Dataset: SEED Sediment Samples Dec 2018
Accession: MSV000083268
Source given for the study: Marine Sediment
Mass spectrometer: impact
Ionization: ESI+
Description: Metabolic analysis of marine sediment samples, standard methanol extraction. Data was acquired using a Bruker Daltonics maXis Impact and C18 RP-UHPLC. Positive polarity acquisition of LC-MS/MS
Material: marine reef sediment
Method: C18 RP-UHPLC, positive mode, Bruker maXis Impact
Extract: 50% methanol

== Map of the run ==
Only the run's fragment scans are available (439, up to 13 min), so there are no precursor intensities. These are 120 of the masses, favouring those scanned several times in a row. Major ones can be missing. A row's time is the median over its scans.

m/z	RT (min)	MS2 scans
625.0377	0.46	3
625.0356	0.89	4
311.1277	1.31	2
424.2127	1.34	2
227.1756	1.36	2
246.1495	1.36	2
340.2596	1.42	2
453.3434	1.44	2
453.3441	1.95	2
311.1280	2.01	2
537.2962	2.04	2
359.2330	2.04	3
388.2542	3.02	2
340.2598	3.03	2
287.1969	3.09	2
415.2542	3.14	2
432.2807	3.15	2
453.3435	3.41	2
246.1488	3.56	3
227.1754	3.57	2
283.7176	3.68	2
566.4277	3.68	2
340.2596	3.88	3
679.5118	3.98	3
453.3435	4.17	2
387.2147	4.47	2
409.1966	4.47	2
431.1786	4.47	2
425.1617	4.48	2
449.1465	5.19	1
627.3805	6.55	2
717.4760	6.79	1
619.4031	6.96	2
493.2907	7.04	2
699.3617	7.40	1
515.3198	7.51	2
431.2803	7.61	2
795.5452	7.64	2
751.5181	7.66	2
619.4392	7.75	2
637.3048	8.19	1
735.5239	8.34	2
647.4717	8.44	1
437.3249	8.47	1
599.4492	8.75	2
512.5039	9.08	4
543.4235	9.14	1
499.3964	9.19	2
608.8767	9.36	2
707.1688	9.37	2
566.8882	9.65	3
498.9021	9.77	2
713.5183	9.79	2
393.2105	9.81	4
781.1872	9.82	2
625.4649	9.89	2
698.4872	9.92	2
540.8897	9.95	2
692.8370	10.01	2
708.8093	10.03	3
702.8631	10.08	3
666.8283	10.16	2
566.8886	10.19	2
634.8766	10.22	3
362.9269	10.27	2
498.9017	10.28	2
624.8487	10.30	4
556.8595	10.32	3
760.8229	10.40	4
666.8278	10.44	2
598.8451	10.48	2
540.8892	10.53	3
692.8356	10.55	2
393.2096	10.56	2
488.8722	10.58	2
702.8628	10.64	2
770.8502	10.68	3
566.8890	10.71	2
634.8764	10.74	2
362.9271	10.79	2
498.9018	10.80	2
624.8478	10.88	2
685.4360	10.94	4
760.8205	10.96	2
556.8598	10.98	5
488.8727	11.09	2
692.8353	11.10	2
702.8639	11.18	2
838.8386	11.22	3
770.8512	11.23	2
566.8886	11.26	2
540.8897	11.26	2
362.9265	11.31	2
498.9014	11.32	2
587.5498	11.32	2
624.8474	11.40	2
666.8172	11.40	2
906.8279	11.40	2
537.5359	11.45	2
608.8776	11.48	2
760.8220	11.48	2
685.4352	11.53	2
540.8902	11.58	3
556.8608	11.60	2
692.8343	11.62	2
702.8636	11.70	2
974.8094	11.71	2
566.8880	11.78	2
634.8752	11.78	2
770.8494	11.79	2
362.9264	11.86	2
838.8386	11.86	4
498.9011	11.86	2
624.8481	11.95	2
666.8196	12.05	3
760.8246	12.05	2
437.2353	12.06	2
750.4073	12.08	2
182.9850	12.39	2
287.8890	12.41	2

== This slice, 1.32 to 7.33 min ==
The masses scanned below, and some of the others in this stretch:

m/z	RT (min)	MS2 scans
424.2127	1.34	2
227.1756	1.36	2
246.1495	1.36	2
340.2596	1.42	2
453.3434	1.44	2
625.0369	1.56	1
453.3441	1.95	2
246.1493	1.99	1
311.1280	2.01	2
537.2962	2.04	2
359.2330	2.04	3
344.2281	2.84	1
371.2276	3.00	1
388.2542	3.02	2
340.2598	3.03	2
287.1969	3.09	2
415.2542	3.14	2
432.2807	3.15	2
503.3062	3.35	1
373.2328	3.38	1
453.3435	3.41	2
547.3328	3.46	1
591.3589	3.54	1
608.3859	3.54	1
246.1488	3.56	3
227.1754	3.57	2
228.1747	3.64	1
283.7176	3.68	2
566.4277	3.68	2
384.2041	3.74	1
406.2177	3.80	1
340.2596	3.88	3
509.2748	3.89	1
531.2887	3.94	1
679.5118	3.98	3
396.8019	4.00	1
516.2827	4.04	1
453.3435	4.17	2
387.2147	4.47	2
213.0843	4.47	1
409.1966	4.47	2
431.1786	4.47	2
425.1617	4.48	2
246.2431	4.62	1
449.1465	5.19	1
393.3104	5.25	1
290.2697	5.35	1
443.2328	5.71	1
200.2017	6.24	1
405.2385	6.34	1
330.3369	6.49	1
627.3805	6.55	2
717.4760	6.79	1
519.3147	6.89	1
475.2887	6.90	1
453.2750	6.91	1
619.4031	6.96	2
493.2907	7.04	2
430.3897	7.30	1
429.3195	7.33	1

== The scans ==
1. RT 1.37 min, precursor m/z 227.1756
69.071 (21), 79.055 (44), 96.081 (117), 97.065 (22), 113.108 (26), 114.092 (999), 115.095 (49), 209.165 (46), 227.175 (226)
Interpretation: Ion formula C12H23N2O2+; adduct and structure open. (p = 0.98).
Peak formulas, by exact mass:
  m/z 79.055 C6H7+ (loss of C6H16N2O2)
  m/z 96.081 C6H10N+ (loss of C6H13NO2)
  m/z 114.092 C6H12NO+ (loss of C6H11NO)
  m/z 209.165 C12H21N2O+ (loss of H2O)
  m/z 227.175 C12H23N2O2+ precursor

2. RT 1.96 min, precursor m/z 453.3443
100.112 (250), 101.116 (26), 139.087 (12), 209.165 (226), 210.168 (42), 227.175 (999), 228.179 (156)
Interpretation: Ion formula C24H45N4O4+; adduct and structure open. (p = 0.91).
Peak formulas, by exact mass:
  m/z 100.112 C6H14N+
  m/z 209.165 C12H21N2O+
  m/z 227.175 C12H23N2O2+

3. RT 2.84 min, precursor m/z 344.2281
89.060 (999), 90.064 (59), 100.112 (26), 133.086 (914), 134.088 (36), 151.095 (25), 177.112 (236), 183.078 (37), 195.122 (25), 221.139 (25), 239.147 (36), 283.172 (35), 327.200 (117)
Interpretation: [M+NH4]+ of C14H30O8: heptaethylene glycol, OCCOCCOCCOCCOCCOCCOCCO. (p = 0.96).
Peak formulas, by exact mass:
  m/z 89.060 C4H9O2+
  m/z 133.086 C6H13O3+
  m/z 177.112 C8H17O4+
  m/z 327.200 C14H31O8+ (loss of NH3)
Candidates for C14H30O8 [M+NH4]+, with the chance of each:
  heptaethylene glycol, OCCOCCOCCOCCOCCOCCOCCO 0.96
  something else 0.04

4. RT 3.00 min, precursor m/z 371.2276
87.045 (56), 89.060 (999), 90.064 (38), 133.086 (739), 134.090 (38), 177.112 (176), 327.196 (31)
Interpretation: [M+H]+ of C16H34O9: Octaethylene glycol, OCCOCCOCCOCCOCCOCCOCCOCCO. (p = 0.92).
Peak formulas, by exact mass:
  m/z 89.060 C4H9O2+
  m/z 133.086 C6H13O3+
  m/z 177.112 C8H17O4+ (loss of C8H18O5)
Candidates for C16H34O9 [M+H]+, with the chance of each:
  Octaethylene glycol, OCCOCCOCCOCCOCCOCCOCCOCCO 0.92
  something else 0.08

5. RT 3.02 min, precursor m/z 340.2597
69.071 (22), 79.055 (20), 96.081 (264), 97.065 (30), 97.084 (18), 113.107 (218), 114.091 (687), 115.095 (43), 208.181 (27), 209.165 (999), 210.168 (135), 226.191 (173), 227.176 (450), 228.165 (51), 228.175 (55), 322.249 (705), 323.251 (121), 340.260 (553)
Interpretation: Ion formula C18H34N3O3+; adduct and structure open. (p = 0.99).
Peak formulas, by exact mass:
  m/z 96.081 C6H10N+
  m/z 113.107 C6H13N2+
  m/z 114.091 C6H12NO+
  m/z 209.165 C12H21N2O+ (loss of C6H13NO2)
  m/z 226.191 C12H24N3O+ (loss of C6H10O2)
  m/z 227.176 C12H23N2O2+ (loss of C6H11NO)
  m/z 228.175 C16H22N+
  m/z 322.249 C18H32N3O2+ (loss of H2O)
  m/z 340.260 C18H34N3O3+ precursor

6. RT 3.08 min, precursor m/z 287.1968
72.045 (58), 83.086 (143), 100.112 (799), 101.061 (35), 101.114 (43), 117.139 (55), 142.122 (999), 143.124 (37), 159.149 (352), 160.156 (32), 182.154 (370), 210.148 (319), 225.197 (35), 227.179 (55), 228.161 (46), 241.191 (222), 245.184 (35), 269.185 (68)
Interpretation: Ion C14H27N2O4+, likely [M+H]+ of C14H26N2O4; structure open. (p = 1.00).
Peak formulas, by exact mass:
  m/z 72.045 C3H6NO+
  m/z 100.112 C6H14N+ (loss of C8H13NO4)
  m/z 117.139 C6H17N2+ (loss of C8H10O4)
  m/z 142.122 C8H16NO+ (loss of C6H11NO3)
  m/z 159.149 C8H19N2O+ (loss of C6H8O3)
  m/z 182.154 C11H20NO+ (loss of C3H7NO3)
  m/z 210.148 C12H20NO2+ (loss of C2H7NO2)
  m/z 241.191 C13H25N2O2+ (loss of CH2O2)
Candidates for C14H26N2O4 [M+H]+, with the chance of each:
  CC(=O)NCCCCCCNC(=O)CCCCC(=O)O (in silico) 0.23
  something else 0.77

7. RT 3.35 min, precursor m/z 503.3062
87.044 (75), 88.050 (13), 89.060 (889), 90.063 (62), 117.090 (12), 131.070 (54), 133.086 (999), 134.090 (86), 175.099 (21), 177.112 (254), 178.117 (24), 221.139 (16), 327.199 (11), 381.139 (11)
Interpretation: Level 2: undecaethylene glycol | C22H46O12 | [M+H]+ | C(COCCOCCOCCOCCOCCOCCO)OCCOCCOCCOCCO.
Peak formulas, by exact mass:
  m/z 87.044 C4H7O2+
  m/z 89.060 C4H9O2+
  m/z 117.090 C6H13O2+
  m/z 131.070 C6H11O3+
  m/z 133.086 C6H13O3+
  m/z 177.112 C8H17O4+
  m/z 221.139 C10H21O5+

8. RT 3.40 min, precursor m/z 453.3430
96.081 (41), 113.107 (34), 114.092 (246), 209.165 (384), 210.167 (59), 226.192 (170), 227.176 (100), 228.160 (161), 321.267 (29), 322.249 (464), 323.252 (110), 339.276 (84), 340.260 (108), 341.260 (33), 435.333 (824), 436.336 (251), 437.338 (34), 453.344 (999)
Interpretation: Ion formula C24H45N4O4+; adduct and structure open. (p = 0.98).
Peak formulas, by exact mass:
  m/z 96.081 C6H10N+
  m/z 113.107 C6H13N2+
  m/z 114.092 C6H12NO+
  m/z 209.165 C12H21N2O+
  m/z 226.192 C12H24N3O+
  m/z 228.160 C12H22NO3+
  m/z 322.249 C18H32N3O2+ (loss of C6H13NO2)
  m/z 339.276 C18H35N4O2+ (loss of C6H10O2)
  m/z 435.333 C24H43N4O3+ (loss of H2O)
  m/z 453.344 C24H45N4O4+ precursor

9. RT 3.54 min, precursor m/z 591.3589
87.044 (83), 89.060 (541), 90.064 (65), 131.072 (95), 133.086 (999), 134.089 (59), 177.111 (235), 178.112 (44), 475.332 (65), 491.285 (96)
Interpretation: Putatively HO-PEG13-OH (C26H54O14, [M+H]+): OCCOCCOCCOCCOCCOCCOCCOCCOCCOCCOCCOCCOCCO.
Peak formulas, by exact mass:
  m/z 87.044 C4H7O2+
  m/z 89.060 C4H9O2+
  m/z 133.086 C6H13O3+
  m/z 177.111 C8H17O4+

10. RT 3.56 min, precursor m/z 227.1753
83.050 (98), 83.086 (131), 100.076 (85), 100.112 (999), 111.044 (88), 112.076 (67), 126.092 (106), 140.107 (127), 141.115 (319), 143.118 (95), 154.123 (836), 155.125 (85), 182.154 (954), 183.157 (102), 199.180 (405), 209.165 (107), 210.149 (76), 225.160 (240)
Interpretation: Ion formula C12H23N2O2+; adduct and structure open. (p = 0.94).
Peak formulas, by exact mass:
  m/z 83.050 C5H7O+ (loss of C7H16N2O)
  m/z 83.086 C6H11+ (loss of C6H12N2O2)
  m/z 100.076 C5H10NO+ (loss of C7H13NO)
  m/z 100.112 C6H14N+ (loss of C6H9NO2)
  m/z 111.044 C6H7O2+ (loss of C6H16N2)
  m/z 112.076 C6H10NO+ (loss of C6H13NO)
  m/z 126.092 C7H12NO+ (loss of C5H11NO)
  m/z 140.107 C8H14NO+ (loss of C4H9NO)
  m/z 154.123 C9H16NO+ (loss of C3H7NO)
  m/z 182.154 C11H20NO+ (loss of CH3NO)
  m/z 199.180 C11H23N2O+ (loss of CO)
  m/z 209.165 C12H21N2O+ (loss of H2O)
  m/z 210.149 C12H20NO2+ (loss of NH3)

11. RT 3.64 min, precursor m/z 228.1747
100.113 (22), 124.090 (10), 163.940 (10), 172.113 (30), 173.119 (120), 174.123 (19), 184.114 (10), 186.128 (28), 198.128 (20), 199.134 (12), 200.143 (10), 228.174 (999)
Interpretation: Ion formula C16H22N+; adduct and structure open. (p = 0.99).
Peak formulas, by exact mass:
  m/z 173.119 C12H15N+•
  m/z 186.128 C13H16N+ (loss of C3H6)
  m/z 198.128 C14H16N+ (loss of C2H6)
  m/z 199.134 C14H17N+•
  m/z 200.143 C14H18N+ (loss of C2H4)
  m/z 228.174 C16H22N+ precursor

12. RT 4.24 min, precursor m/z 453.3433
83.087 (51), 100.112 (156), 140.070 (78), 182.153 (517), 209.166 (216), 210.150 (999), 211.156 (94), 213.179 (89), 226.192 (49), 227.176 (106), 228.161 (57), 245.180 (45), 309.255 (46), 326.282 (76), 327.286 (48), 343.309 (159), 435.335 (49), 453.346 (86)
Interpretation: Ion formula C24H45N4O4+; adduct and structure open.

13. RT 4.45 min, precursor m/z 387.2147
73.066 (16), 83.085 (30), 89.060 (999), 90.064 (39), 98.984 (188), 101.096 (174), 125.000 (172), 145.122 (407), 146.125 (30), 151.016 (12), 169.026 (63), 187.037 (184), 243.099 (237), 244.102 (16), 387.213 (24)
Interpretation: Likely bis[2-(2-butoxyethoxy)ethyl] hydrogen phosphate, CCCCOCCOCCOP(=O)(O)OCCOCCOCCCC (C16H35O8P, [M+H]+). (p = 0.70).
Peak formulas, by exact mass:
  m/z 89.060 C4H9O2+
  m/z 98.984 H4O4P+
  m/z 101.096 C6H13O+
  m/z 125.000 C2H6O4P+
  m/z 145.122 C8H17O2+
  m/z 169.026 C4H10O5P+
  m/z 187.037 C4H12O6P+
  m/z 243.099 C8H20O6P+ (loss of C8H16O2)
  m/z 387.213 C16H36O8P+ precursor
Candidates for C16H35O8P [M+H]+, with the chance of each:
  bis[2-(2-butoxyethoxy)ethyl] hydrogen phosphate, CCCCOCCOCCOP(=O)(O)OCCOCCOCCCC 0.70
  something else 0.30

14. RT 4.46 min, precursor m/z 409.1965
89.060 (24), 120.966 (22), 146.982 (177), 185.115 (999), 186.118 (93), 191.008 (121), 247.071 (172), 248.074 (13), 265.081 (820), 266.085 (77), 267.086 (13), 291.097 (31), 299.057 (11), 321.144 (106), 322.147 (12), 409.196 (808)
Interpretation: Comes out with scan 13, and the two masses fit one molecule, C16H35O8P, as [M+H]+ there and [M+Na]+ here. [M+Na]+ of C16H35O8P; best candidate, uncertain: bis[2-(2-butoxyethoxy)ethyl] hydrogen phosphate, CCCCOCCOCCOP(=O)(O)OCCOCCOCCCC. (p = 0.69). Class: Organic phosphoric acids and derivatives.
Peak formulas, by exact mass:
  m/z 146.982 C2H5NaO4P+
  m/z 185.115 C8H18NaO3+
  m/z 191.008 C4H9NaO5P+
  m/z 247.071 C8H17NaO5P+ (loss of C8H18O3)
  m/z 265.081 C8H19NaO6P+ (loss of C8H16O2)
  m/z 321.144 C12H27NaO6P+ (loss of C4H8O2)
  m/z 409.196 C16H35NaO8P+ precursor
Candidates for C16H35O8P [M+Na]+, with the chance of each:
  bis[2-(2-butoxyethoxy)ethyl] hydrogen phosphate, CCCCOCCOCCOP(=O)(O)OCCOCCOCCCC 0.69
  something else 0.31

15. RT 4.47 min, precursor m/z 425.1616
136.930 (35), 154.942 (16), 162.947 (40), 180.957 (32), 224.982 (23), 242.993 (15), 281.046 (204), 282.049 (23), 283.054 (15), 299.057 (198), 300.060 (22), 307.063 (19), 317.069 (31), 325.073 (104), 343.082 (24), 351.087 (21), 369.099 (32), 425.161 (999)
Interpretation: Reads as metal adduct ion. (p = 0.51)

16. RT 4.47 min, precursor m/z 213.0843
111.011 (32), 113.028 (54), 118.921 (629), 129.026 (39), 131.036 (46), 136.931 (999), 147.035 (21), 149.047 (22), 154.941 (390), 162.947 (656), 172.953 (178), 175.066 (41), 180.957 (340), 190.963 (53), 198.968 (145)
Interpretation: Reads as inorganic or metal-containing ion. (p = 0.80)

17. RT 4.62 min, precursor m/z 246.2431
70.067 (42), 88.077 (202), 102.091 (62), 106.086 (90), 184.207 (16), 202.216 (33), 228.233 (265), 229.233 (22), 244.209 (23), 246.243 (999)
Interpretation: Ion formula C14H32NO2+; adduct and structure open. (p = 1.00).
Peak formulas, by exact mass:
  m/z 202.216 C12H28NO+ (loss of C2H4O)
  m/z 228.233 C14H30NO+ (loss of H2O)
  m/z 246.243 C14H32NO2+ precursor

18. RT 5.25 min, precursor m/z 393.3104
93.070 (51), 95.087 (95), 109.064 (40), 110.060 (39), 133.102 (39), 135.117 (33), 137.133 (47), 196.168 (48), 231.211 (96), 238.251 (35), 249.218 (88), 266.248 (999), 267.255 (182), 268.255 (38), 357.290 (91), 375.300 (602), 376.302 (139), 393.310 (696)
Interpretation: Ion formula C23H41N2O3+; adduct and structure open. (p = 0.94).
Peak formulas, by exact mass:
  m/z 93.070 C7H9+
  m/z 137.133 C10H17+
  m/z 196.168 C12H22NO+ (loss of C11H19NO2)
  m/z 231.211 C17H27+ (loss of C6H14N2O3)
  m/z 266.248 C17H32NO+ (loss of C6H9NO2)
  m/z 357.290 C23H37N2O+ (loss of 2 H2O)
  m/z 375.300 C23H39N2O2+ (loss of H2O)
  m/z 393.310 C23H41N2O3+ precursor

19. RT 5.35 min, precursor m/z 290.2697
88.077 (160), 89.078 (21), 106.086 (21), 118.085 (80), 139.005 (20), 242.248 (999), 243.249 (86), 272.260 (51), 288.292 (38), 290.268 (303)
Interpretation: Ion formula probably C16H36NO3+. (p = 0.50).
Peak formulas, by exact mass:
  m/z 118.085 C5H12NO2+ (loss of C11H24O)
  m/z 242.248 C15H32NO+ (loss of CH4O2)
  m/z 290.268 C16H36NO3+ precursor
Candidates for C16H36NO3 [M]+, with the chance of each:
  dodecyl-hydroxy-bis(2-hydroxyethyl)azanium, CCCCCCCCCCCC[N+](O)(CCO)CCO 0.43
  something else 0.57

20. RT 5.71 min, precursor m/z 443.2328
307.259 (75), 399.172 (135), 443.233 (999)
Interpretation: Ion formula probably C28H31N2O3+.

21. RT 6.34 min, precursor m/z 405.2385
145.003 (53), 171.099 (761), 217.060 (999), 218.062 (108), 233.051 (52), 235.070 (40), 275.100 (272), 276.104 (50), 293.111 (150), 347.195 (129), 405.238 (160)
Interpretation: Ion C18H39NaO6P+, likely [M+Na]+ of C18H39O6P; structure open. (p = 0.78).
Peak formulas, by exact mass:
  m/z 145.003 C3H7NaO3P+
  m/z 171.099 C7H16NaO3+
  m/z 217.060 C7H15NaO4P+ (loss of C11H24O2)
  m/z 275.100 C10H21NaO5P+ (loss of C8H18O)
  m/z 293.111 C10H23NaO6P+ (loss of C8H16)
  m/z 347.195 C15H33NaO5P+ (loss of C3H6O)
  m/z 405.238 C18H39NaO6P+ precursor

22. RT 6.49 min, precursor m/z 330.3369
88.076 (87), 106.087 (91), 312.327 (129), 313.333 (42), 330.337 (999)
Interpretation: Ion formula C20H44NO2+; adduct and structure open. (p = 1.00).
Peak formulas, by exact mass:
  m/z 312.327 C20H42NO+ (loss of H2O)
  m/z 330.337 C20H44NO2+ precursor

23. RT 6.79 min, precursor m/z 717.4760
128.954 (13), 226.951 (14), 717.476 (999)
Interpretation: Ion formula probably C44H66N2O4P+. A better scan would help confirm this.

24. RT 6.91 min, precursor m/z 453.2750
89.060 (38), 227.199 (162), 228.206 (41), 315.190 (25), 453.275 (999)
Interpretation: [M+H]+ of C27H36N2O4; best candidate, uncertain: Repaglinide, CCOc1cc(CC(=O)NC(CC(C)C)c2ccccc2N2CCCCC2)ccc1C(=O)O. A better scan would help confirm this. (p = 0.56).
Peak formulas, by exact mass:
  m/z 227.199 C14H27O2+
  m/z 453.275 C27H37N2O4+ precursor
Candidates for C27H36N2O4 [M+H]+, with the chance of each:
  Repaglinide, CCOc1cc(CC(=O)NC(CC(C)C)c2ccccc2N2CCCCC2)ccc1C(=O)O 0.56
  something else 0.44

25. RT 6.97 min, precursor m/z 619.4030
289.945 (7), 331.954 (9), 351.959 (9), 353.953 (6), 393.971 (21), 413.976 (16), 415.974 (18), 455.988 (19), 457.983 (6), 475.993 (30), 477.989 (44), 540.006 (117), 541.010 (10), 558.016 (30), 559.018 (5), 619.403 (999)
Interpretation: Ion formula probably C30H60NaO11+.

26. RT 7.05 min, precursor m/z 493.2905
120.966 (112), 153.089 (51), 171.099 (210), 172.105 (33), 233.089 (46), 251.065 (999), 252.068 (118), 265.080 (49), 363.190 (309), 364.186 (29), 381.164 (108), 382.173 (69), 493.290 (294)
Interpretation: Ion C22H47NaO8P+, likely [M+Na]+ of C22H47O8P; structure open. (p = 0.82).
Peak formulas, by exact mass:
  m/z 153.089 C7H14NaO2+
  m/z 171.099 C7H16NaO3+
  m/z 251.065 C7H17NaO6P+
  m/z 265.080 C8H19NaO6P+
  m/z 363.190 C15H33NaO6P+ (loss of C7H14O2)
  m/z 381.164 C14H31NaO8P+ (loss of C8H16)
  m/z 493.290 C22H47NaO8P+ precursor

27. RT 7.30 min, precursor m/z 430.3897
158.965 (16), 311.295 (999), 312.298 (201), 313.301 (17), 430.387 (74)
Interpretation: Tentatively bis(2-hydroxyethyl)-methyl-(2-octadecanoyloxyethyl)azanium, CCCCCCCCCCCCCCCCCC(=O)OCC[N+](C)(CCO)CCO or a related isomer (C25H52NO4, [M]+). (p = 0.62).
Peak formulas, by exact mass:
  m/z 311.295 C20H39O2+ (loss of C5H13NO2)
  m/z 430.387 C25H52NO4+ precursor

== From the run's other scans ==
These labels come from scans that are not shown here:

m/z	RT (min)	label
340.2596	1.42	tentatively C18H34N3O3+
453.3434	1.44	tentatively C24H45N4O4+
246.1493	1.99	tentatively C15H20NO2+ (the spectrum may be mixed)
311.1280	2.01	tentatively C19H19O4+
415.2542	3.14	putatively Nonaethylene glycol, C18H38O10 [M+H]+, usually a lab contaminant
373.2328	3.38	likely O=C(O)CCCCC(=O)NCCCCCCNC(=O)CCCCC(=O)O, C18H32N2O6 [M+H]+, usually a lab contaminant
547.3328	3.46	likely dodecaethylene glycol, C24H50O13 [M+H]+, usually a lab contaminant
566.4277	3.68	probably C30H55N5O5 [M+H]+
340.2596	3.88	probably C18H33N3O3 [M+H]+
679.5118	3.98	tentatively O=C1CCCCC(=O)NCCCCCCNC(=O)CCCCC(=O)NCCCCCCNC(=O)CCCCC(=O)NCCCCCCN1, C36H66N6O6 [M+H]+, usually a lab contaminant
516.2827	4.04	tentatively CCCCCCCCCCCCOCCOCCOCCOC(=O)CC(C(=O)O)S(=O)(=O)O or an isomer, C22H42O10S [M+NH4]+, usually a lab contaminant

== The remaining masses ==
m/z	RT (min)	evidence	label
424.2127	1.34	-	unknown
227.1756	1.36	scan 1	C12H23N2O2+
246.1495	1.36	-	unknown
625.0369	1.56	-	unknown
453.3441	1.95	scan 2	C24H45N4O4+
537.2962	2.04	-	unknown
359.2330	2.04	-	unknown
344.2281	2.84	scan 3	heptaethylene glycol, C14H30O8 [M+NH4]+, usually a lab contaminant
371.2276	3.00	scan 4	Octaethylene glycol, C16H34O9 [M+H]+, usually a lab contaminant
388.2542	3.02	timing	probably [M+NH4]+ of the molecule that gives 371.2276 (Octaethylene glycol), usually a lab contaminant
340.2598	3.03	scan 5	C18H34N3O3+
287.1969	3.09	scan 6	probably C14H26N2O4 [M+H]+
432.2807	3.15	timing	probably [M+NH4]+ of the molecule that gives 415.2542 (putatively Nonaethylene glycol), usually a lab contaminant
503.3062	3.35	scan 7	putatively undecaethylene glycol, C22H46O12 [M+H]+, usually a lab contaminant
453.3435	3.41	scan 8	C24H45N4O4+
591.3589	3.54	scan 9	putatively HO-PEG13-OH, C26H54O14 [M+H]+, usually a lab contaminant
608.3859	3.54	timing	probably [M+NH4]+ of the molecule that gives 591.3589 (putatively HO-PEG13-OH), usually a lab contaminant
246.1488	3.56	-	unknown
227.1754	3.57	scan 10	C12H23N2O2+
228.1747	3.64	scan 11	C16H22N+
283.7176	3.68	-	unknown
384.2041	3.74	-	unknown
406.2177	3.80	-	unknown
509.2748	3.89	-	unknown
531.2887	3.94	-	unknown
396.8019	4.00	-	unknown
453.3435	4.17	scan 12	probably C24H45N4O4+
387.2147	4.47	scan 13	likely bis[2-(2-butoxyethoxy)ethyl] hydrogen phosphate, C16H35O8P [M+H]+, usually a lab contaminant
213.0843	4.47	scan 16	probably an inorganic or metal-containing ion
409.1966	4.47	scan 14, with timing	probably [M+Na]+ of the molecule that gives 387.2147 (C16H35O8P), usually a lab contaminant
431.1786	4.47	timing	probably [M+2Na-H]+ of the molecule that gives 387.2147 (C16H35O8P), usually a lab contaminant
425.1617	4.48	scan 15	probably a metal adduct ion
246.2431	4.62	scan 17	C14H32NO2+
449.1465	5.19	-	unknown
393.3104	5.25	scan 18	C23H41N2O3+
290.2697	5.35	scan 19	tentatively C16H36NO3+
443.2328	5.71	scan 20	tentatively C28H31N2O3+
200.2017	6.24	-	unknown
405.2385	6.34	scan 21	probably C18H39O6P [M+Na]+
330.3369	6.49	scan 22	C20H44NO2+
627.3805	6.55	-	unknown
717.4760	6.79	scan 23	tentatively C44H66N2O4P+
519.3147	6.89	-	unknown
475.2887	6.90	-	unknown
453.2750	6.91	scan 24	tentatively Repaglinide, C27H36N2O4 [M+H]+
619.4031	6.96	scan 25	tentatively C30H60NaO11+
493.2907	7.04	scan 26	probably C22H47O8P [M+Na]+
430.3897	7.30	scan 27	tentatively bis(2-hydroxyethyl)-methyl-(2-octadecanoyloxyethyl)azanium or an isomer, C25H52NO4 [M]+, usually a lab contaminant
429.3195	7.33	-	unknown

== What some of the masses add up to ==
- At 3.00 min, 2 masses probably come from one molecule, Octaethylene glycol (C16H34O9), usually a lab contaminant: 371.2276 [M+H]+ and 388.2542 [M+NH4]+.
- At 3.14 min, 2 masses probably come from one molecule, putatively Nonaethylene glycol (C18H38O10), usually a lab contaminant: 415.2542 [M+H]+ and 432.2807 [M+NH4]+.
- At 3.54 min, 2 masses probably come from one molecule, putatively HO-PEG13-OH (C26H54O14), usually a lab contaminant: 591.3589 [M+H]+ and 608.3859 [M+NH4]+.
- At 4.47 min, 3 masses probably come from one molecule, likely bis[2-(2-butoxyethoxy)ethyl] hydrogen phosphate (C16H35O8P), usually a lab contaminant: 387.2147 [M+H]+, 409.1966 [M+Na]+ and 431.1786 [M+2Na-H]+.